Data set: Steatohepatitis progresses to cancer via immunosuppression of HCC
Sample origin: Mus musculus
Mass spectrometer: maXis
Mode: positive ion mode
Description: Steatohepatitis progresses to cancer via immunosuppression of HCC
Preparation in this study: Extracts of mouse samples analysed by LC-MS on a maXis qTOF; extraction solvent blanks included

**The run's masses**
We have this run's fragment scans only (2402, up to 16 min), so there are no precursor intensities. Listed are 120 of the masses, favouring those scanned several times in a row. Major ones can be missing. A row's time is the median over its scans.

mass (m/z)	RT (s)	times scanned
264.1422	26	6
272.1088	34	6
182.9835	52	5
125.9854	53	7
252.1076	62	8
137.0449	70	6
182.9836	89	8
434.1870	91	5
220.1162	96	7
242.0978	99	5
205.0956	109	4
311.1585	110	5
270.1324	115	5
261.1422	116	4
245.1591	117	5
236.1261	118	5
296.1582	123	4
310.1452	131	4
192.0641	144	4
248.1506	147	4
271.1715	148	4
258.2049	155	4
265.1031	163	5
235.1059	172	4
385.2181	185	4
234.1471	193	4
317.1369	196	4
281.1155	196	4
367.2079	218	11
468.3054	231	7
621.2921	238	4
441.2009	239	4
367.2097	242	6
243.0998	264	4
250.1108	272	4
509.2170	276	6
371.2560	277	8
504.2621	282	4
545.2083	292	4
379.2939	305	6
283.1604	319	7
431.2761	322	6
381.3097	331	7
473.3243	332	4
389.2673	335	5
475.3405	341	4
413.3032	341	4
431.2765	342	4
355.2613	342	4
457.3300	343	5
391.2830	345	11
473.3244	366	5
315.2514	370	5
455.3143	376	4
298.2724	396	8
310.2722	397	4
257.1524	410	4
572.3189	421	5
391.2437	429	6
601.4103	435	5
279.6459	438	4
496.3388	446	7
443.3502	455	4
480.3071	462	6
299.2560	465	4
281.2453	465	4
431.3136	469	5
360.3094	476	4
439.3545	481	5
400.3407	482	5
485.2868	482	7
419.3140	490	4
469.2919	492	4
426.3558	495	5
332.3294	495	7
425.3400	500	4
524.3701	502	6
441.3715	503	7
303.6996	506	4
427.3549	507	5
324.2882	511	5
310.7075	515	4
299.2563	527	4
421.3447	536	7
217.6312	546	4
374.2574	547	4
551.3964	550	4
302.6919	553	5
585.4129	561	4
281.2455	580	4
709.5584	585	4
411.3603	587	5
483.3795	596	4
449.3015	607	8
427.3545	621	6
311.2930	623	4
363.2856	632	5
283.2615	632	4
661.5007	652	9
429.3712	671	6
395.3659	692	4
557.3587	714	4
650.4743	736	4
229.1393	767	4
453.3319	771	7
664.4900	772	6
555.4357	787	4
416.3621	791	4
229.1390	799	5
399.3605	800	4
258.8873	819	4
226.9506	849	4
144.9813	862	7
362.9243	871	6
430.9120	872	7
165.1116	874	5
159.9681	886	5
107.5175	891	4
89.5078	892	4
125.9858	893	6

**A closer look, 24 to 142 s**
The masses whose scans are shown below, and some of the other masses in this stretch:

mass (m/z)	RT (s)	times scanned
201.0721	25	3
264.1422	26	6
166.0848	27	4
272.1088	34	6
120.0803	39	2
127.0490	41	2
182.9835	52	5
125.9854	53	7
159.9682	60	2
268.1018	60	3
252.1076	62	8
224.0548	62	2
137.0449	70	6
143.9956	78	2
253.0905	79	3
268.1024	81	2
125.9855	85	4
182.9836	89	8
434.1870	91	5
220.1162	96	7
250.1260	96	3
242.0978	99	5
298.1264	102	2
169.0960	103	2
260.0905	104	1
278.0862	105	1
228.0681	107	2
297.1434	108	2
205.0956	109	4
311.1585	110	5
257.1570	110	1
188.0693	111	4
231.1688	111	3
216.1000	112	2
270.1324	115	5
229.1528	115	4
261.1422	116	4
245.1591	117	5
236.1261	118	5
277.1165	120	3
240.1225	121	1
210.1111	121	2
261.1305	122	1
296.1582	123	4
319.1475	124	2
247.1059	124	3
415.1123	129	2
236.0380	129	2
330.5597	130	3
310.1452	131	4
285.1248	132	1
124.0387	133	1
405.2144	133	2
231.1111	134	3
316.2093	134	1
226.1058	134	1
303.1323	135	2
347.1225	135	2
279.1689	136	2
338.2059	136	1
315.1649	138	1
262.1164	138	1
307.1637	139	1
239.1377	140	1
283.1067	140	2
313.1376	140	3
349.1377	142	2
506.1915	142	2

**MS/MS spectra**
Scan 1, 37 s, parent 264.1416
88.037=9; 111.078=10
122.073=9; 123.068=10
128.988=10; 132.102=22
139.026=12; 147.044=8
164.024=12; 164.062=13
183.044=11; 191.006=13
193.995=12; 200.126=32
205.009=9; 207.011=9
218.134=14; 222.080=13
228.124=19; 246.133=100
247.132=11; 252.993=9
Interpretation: Tentative composition C11H22NO6+. A better scan would help confirm this. Confidence 0.87.
Annotated peaks:
  246.133 C11H20NO5+ (loss of H2O)
  228.124 C11H18NO4+ (loss of 2 H2O)
  200.126 C10H18NO3+ (loss of CH2O2 + H2O)
  147.044 C9H7O2+
  132.102 C6H14NO2+

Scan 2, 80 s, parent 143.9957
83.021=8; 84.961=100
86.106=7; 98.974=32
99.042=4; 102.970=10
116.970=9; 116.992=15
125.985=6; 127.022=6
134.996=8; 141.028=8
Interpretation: Losses from the precursor: CH3NO to 98.974. Formula: undetermined. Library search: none.

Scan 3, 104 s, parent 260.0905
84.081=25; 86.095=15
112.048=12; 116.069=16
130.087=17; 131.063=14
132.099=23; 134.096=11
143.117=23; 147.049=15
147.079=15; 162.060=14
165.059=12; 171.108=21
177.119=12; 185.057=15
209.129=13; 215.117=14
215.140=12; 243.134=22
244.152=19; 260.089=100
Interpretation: Tentative composition C12H15NNaO4+. This ion alone may not settle the call.

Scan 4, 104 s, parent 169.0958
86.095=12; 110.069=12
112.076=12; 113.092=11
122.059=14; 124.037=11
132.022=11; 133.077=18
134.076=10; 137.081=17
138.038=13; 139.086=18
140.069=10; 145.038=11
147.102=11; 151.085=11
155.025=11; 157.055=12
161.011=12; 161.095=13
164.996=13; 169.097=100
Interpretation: Composition C8H13N2O2+; not identified further. A better scan would help confirm this.

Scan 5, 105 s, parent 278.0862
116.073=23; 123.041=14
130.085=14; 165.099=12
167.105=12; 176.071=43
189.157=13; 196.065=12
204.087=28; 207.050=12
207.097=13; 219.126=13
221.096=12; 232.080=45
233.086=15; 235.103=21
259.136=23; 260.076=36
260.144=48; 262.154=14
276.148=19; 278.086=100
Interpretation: Losses from the precursor: H2O to 260.076, CH2O2 to 232.080, C2H2O3 to 204.087. Formula: undetermined. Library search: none.

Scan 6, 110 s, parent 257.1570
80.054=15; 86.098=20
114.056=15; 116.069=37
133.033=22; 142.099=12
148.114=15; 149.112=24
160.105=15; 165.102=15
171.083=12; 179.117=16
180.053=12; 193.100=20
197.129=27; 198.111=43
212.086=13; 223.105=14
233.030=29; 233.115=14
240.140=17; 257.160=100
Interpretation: Fragments with one fitting formula: 116.069 C5H10NO2+. Formula: undetermined. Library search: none.

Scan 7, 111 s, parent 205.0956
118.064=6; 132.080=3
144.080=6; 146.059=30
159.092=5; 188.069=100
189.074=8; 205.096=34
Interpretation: [M+H]+ of Tryptophan (C11H12N2O2); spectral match. c1ccc2[nH]cc(CC(N)C(=O)O)c2c1 Alternative with the same formula: O=C(O)CNCc1c[nH]c2ccccc12.
Annotated peaks:
  205.096 precursor
  188.069 C11H10NO2+ (loss of NH3)
  159.092 C10H11N2+ (loss of CH2O2)
  146.059 C9H8NO+ (loss of C2H5NO)
  144.080 C10H10N+ (loss of CH3NO2)
  132.080 C9H10N+ (loss of C2H3NO2)
  118.064 C8H8N+ (loss of C3H5NO2)

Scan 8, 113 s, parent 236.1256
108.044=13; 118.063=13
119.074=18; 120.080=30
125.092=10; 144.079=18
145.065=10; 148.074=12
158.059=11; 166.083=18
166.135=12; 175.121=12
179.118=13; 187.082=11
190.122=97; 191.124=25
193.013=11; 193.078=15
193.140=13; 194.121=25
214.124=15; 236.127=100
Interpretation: Tentative composition C13H18NO3+. A better scan would help confirm this. Confidence 0.88.
Annotated peaks:
  236.127 precursor
  190.122 C12H16NO+ (loss of CH2O2)
  158.059 C10H8NO+
  148.074 C9H10NO+ (loss of C4H8O2)
  145.065 C10H9O+ (loss of C3H9NO2)
  144.079 C10H10N+ (loss of C3H8O3)
  120.080 C8H10N+
  108.044 C6H6NO+

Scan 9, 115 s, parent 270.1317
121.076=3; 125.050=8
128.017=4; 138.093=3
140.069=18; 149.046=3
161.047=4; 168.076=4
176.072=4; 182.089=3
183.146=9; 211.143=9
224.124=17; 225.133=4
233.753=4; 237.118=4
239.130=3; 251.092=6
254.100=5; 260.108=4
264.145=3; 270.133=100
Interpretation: Tentative composition C13H20NO5+. A better scan would help confirm this.

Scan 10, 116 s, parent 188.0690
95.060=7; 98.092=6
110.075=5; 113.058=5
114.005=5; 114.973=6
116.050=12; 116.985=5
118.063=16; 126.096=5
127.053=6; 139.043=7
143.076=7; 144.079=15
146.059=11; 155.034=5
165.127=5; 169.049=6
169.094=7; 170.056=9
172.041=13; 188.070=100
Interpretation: Elutes with scan 7, and the two masses fit one molecule, C11H12N2O2, as [M+H]+ there and [M+H-NH3]+ here. That would make the ion C11H10NO2+.

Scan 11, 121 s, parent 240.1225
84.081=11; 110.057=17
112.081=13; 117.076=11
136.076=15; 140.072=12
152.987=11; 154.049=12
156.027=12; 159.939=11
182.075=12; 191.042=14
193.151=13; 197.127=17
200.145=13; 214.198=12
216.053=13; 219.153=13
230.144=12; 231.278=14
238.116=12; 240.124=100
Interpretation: Tentative composition C12H18NO4+. A better scan would help confirm this.

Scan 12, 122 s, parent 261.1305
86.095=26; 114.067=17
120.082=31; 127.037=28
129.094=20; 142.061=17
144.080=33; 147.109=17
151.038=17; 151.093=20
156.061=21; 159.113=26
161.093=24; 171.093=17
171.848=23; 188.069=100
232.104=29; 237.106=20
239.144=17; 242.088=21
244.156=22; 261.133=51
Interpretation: Fragments with one fitting formula: 86.095 C5H12N+. Often a marker: 86.095 (leucine or isoleucine immonium); isomers are possible. Formula: undetermined. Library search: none.

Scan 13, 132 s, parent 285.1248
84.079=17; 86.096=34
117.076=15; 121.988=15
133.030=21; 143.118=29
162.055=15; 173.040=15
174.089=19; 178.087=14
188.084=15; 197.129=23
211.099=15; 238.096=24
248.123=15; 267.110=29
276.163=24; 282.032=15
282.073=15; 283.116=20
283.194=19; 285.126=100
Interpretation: Tentative composition C11H22N2NaO3S+. This ion alone may not settle the call.

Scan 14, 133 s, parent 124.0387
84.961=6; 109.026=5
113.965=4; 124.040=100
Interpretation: Tentative composition C6H6NO2+. A better scan would help confirm this.

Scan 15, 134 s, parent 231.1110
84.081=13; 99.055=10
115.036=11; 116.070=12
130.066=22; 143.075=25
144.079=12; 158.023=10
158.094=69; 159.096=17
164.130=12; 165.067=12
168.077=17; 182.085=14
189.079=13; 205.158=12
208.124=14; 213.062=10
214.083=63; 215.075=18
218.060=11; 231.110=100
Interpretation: Composition C13H15N2O2+; not identified further. A better scan would help confirm this.

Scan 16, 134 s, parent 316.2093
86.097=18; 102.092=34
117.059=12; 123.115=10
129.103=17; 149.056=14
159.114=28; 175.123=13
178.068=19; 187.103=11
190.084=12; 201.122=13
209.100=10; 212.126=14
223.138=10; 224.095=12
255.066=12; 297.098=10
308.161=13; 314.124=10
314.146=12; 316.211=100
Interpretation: Tentative composition C16H30NO5+. A better scan would help confirm this.

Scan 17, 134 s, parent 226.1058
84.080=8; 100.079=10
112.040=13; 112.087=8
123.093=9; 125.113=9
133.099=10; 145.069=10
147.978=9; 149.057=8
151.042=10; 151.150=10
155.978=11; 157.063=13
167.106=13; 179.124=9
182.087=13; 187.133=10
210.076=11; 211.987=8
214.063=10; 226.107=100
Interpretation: Tentative composition C11H16NO4+. A better scan would help confirm this.

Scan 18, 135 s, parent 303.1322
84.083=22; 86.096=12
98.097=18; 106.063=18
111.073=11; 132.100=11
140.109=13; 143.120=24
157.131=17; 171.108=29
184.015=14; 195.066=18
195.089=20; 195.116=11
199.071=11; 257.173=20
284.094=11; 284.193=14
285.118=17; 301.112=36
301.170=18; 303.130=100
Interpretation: Fragments with one fitting formula: 140.109 C8H14NO+, 98.097 C6H12N+, 86.096 C5H12N+. Often a marker: 86.096 (leucine or isoleucine immonium); isomers are possible. Formula: undetermined. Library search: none.

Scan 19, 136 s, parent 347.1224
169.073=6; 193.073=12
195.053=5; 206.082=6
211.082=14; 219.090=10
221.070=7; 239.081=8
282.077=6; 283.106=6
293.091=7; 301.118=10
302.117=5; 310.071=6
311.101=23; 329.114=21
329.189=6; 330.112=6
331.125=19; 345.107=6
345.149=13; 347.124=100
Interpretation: Tentative composition C17H19N2O6+. Confidence 0.68.
Annotated peaks:
  347.124 precursor
  329.114 C17H17N2O5+ (loss of H2O)
  311.101 C17H15N2O4+ (loss of 2 H2O)
  301.118 C16H17N2O4+ (loss of CH2O2)
  293.091 C17H13N2O3+ (loss of 3 H2O)
  283.106 C16H15N2O3+ (loss of CH2O2 + H2O)
  282.077 C16H12NO4+
  239.081 C14H11N2O2+
  221.070 C14H9N2O+
  219.090 C15H11N2+
  206.082 C11H12NO3+
Candidates for C17H18N2O6 [M+H]+, with the chance of each:
  Nifedipine, COC(=O)C1=C(C)NC(C)=C(C(=O)OC)C1c1ccccc1[N+](=O)[O-], p=35%
  not listed, p=65%

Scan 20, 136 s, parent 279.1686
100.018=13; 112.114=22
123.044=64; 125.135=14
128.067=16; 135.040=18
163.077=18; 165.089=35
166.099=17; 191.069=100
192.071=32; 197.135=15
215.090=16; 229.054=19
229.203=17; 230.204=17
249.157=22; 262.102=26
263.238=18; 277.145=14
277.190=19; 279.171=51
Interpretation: Tentative composition C15H23N2O3+. A better scan would help confirm this.

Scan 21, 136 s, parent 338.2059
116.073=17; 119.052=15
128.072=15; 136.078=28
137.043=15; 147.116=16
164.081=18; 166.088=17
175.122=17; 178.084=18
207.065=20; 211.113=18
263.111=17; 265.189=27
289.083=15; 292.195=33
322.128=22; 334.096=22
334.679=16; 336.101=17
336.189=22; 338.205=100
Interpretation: Composition C15H29N3NaO4+; not identified further. This ion alone may not settle the call.

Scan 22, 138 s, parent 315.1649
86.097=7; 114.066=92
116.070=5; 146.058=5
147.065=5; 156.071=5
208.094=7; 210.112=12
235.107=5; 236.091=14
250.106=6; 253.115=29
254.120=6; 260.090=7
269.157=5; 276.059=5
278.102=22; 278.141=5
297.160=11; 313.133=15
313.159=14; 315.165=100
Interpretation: Fragments with one fitting formula: 116.070 C5H10NO2+, 86.097 C5H12N+. Formula: undetermined. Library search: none.

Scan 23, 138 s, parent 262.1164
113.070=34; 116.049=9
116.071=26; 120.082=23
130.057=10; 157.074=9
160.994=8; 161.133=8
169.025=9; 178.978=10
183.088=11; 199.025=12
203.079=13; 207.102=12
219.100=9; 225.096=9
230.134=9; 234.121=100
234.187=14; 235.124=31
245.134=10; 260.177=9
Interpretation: Tentative composition C13H16N3O3+. A better scan would help confirm this.

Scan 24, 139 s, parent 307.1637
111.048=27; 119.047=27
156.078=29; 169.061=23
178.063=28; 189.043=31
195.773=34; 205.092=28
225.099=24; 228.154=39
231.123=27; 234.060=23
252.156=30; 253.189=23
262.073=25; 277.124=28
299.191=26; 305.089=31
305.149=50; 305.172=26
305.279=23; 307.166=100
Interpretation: Composition C14H24N2NaO4+; not identified further. This ion alone may not settle the call.

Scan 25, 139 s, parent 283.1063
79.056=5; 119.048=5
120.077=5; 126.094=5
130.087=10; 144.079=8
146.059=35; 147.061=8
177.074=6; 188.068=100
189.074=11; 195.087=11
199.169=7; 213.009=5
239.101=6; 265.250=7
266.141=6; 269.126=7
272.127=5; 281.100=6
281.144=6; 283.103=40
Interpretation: Ion C16H15N2O3+, likely [M+H]+ of C16H14N2O3; structure open. A better scan would help confirm this. Confidence 0.91.
Annotated peaks:
  188.068 C11H10NO2+ (loss of C5H5NO)
  146.059 C9H8NO+
  119.048 C8H7O+

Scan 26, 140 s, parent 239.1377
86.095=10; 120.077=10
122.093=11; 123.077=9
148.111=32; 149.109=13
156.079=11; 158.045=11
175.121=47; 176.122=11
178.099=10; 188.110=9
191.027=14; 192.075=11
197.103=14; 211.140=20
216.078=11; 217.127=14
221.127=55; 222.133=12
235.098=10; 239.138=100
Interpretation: Composition C12H19N2O3+; not identified further. A better scan would help confirm this.

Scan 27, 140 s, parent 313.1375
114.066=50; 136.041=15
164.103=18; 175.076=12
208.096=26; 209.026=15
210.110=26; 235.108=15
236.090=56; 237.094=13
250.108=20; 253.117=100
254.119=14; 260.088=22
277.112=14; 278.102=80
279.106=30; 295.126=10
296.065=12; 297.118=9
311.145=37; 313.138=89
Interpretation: Tentative composition C14H21N2O6+. Confidence 0.80.
Annotated peaks:
  313.138 precursor
  295.126 C14H19N2O5+ (loss of H2O)
  278.102 C14H16NO5+ (loss of H2O + NH3)
  253.117 C12H17N2O4+ (loss of C2H4O2)
  250.108 C13H16NO4+ (loss of CH5NO2)
  236.090 C12H14NO4+ (loss of C2H7NO2)
  235.108 C12H15N2O3+ (loss of C2H6O3)
  208.096 C11H14NO3+
  175.076 C11H11O2+

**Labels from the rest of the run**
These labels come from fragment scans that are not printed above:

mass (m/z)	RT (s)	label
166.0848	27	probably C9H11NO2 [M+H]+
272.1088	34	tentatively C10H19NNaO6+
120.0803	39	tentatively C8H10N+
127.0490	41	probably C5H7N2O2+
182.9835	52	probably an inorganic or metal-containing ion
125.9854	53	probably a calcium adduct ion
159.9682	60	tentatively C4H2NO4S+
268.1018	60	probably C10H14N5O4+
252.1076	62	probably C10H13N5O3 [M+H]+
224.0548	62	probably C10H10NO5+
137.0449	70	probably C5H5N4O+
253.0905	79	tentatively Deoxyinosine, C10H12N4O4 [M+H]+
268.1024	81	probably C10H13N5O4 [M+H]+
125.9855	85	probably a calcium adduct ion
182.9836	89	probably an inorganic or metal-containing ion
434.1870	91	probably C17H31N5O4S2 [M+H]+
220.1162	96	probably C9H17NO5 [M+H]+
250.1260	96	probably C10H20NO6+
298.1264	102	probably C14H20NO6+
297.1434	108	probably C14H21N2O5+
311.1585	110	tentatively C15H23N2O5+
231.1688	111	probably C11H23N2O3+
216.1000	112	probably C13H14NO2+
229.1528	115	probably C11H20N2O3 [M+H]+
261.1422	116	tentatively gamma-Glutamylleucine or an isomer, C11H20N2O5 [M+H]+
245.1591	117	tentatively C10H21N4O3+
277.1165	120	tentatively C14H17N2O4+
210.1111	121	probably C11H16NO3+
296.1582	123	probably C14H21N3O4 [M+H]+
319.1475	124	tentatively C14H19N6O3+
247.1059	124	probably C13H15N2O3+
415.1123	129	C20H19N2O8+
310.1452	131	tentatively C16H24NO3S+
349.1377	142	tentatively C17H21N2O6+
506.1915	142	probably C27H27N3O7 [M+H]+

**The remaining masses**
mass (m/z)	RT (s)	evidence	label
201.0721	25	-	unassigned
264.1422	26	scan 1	tentatively C11H22NO6+
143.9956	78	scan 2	unassigned
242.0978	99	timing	probably [M+Na]+ of the molecule that gives 220.1162 (C9H17NO5)
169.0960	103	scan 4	probably C8H13N2O2+
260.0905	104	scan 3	tentatively C12H15NNaO4+
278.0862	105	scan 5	unassigned
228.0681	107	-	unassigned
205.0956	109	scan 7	putatively Tryptophan or an isomer, C11H12N2O2 [M+H]+
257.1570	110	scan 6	unassigned
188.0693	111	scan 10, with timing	probably [M+H-NH3]+ of the molecule that gives 205.0956 (putatively Tryptophan or an isomer)
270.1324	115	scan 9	tentatively C13H20NO5+
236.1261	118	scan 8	tentatively C13H18NO3+
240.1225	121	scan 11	tentatively C12H18NO4+
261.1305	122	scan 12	unassigned
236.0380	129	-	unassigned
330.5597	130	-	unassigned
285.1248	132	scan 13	tentatively C11H22N2NaO3S+
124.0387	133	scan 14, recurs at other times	tentatively C6H6NO2+ (perhaps background, or a peak's tail)
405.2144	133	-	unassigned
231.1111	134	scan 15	probably C13H15N2O2+
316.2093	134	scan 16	tentatively C16H30NO5+
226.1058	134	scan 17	tentatively C11H16NO4+
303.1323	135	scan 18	unassigned
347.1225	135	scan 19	tentatively C17H19N2O6+
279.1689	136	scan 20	tentatively C15H23N2O3+
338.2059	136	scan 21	probably C15H29N3NaO4+
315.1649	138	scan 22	unassigned
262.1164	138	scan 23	tentatively C13H16N3O3+
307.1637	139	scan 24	probably C14H24N2NaO4+
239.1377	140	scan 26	probably C12H19N2O3+
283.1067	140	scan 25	probably C16H14N2O3 [M+H]+
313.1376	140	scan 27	tentatively C14H21N2O6+

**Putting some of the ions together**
- At 96 s, 2 masses probably come from one molecule, C9H17NO5: 220.1162 [M+H]+ and 242.0978 [M+Na]+.
- At 109 s, 2 masses probably come from one molecule, putatively Tryptophan or an isomer (C11H12N2O2): 205.0956 [M+H]+ and 188.0693 [M+H-NH3]+.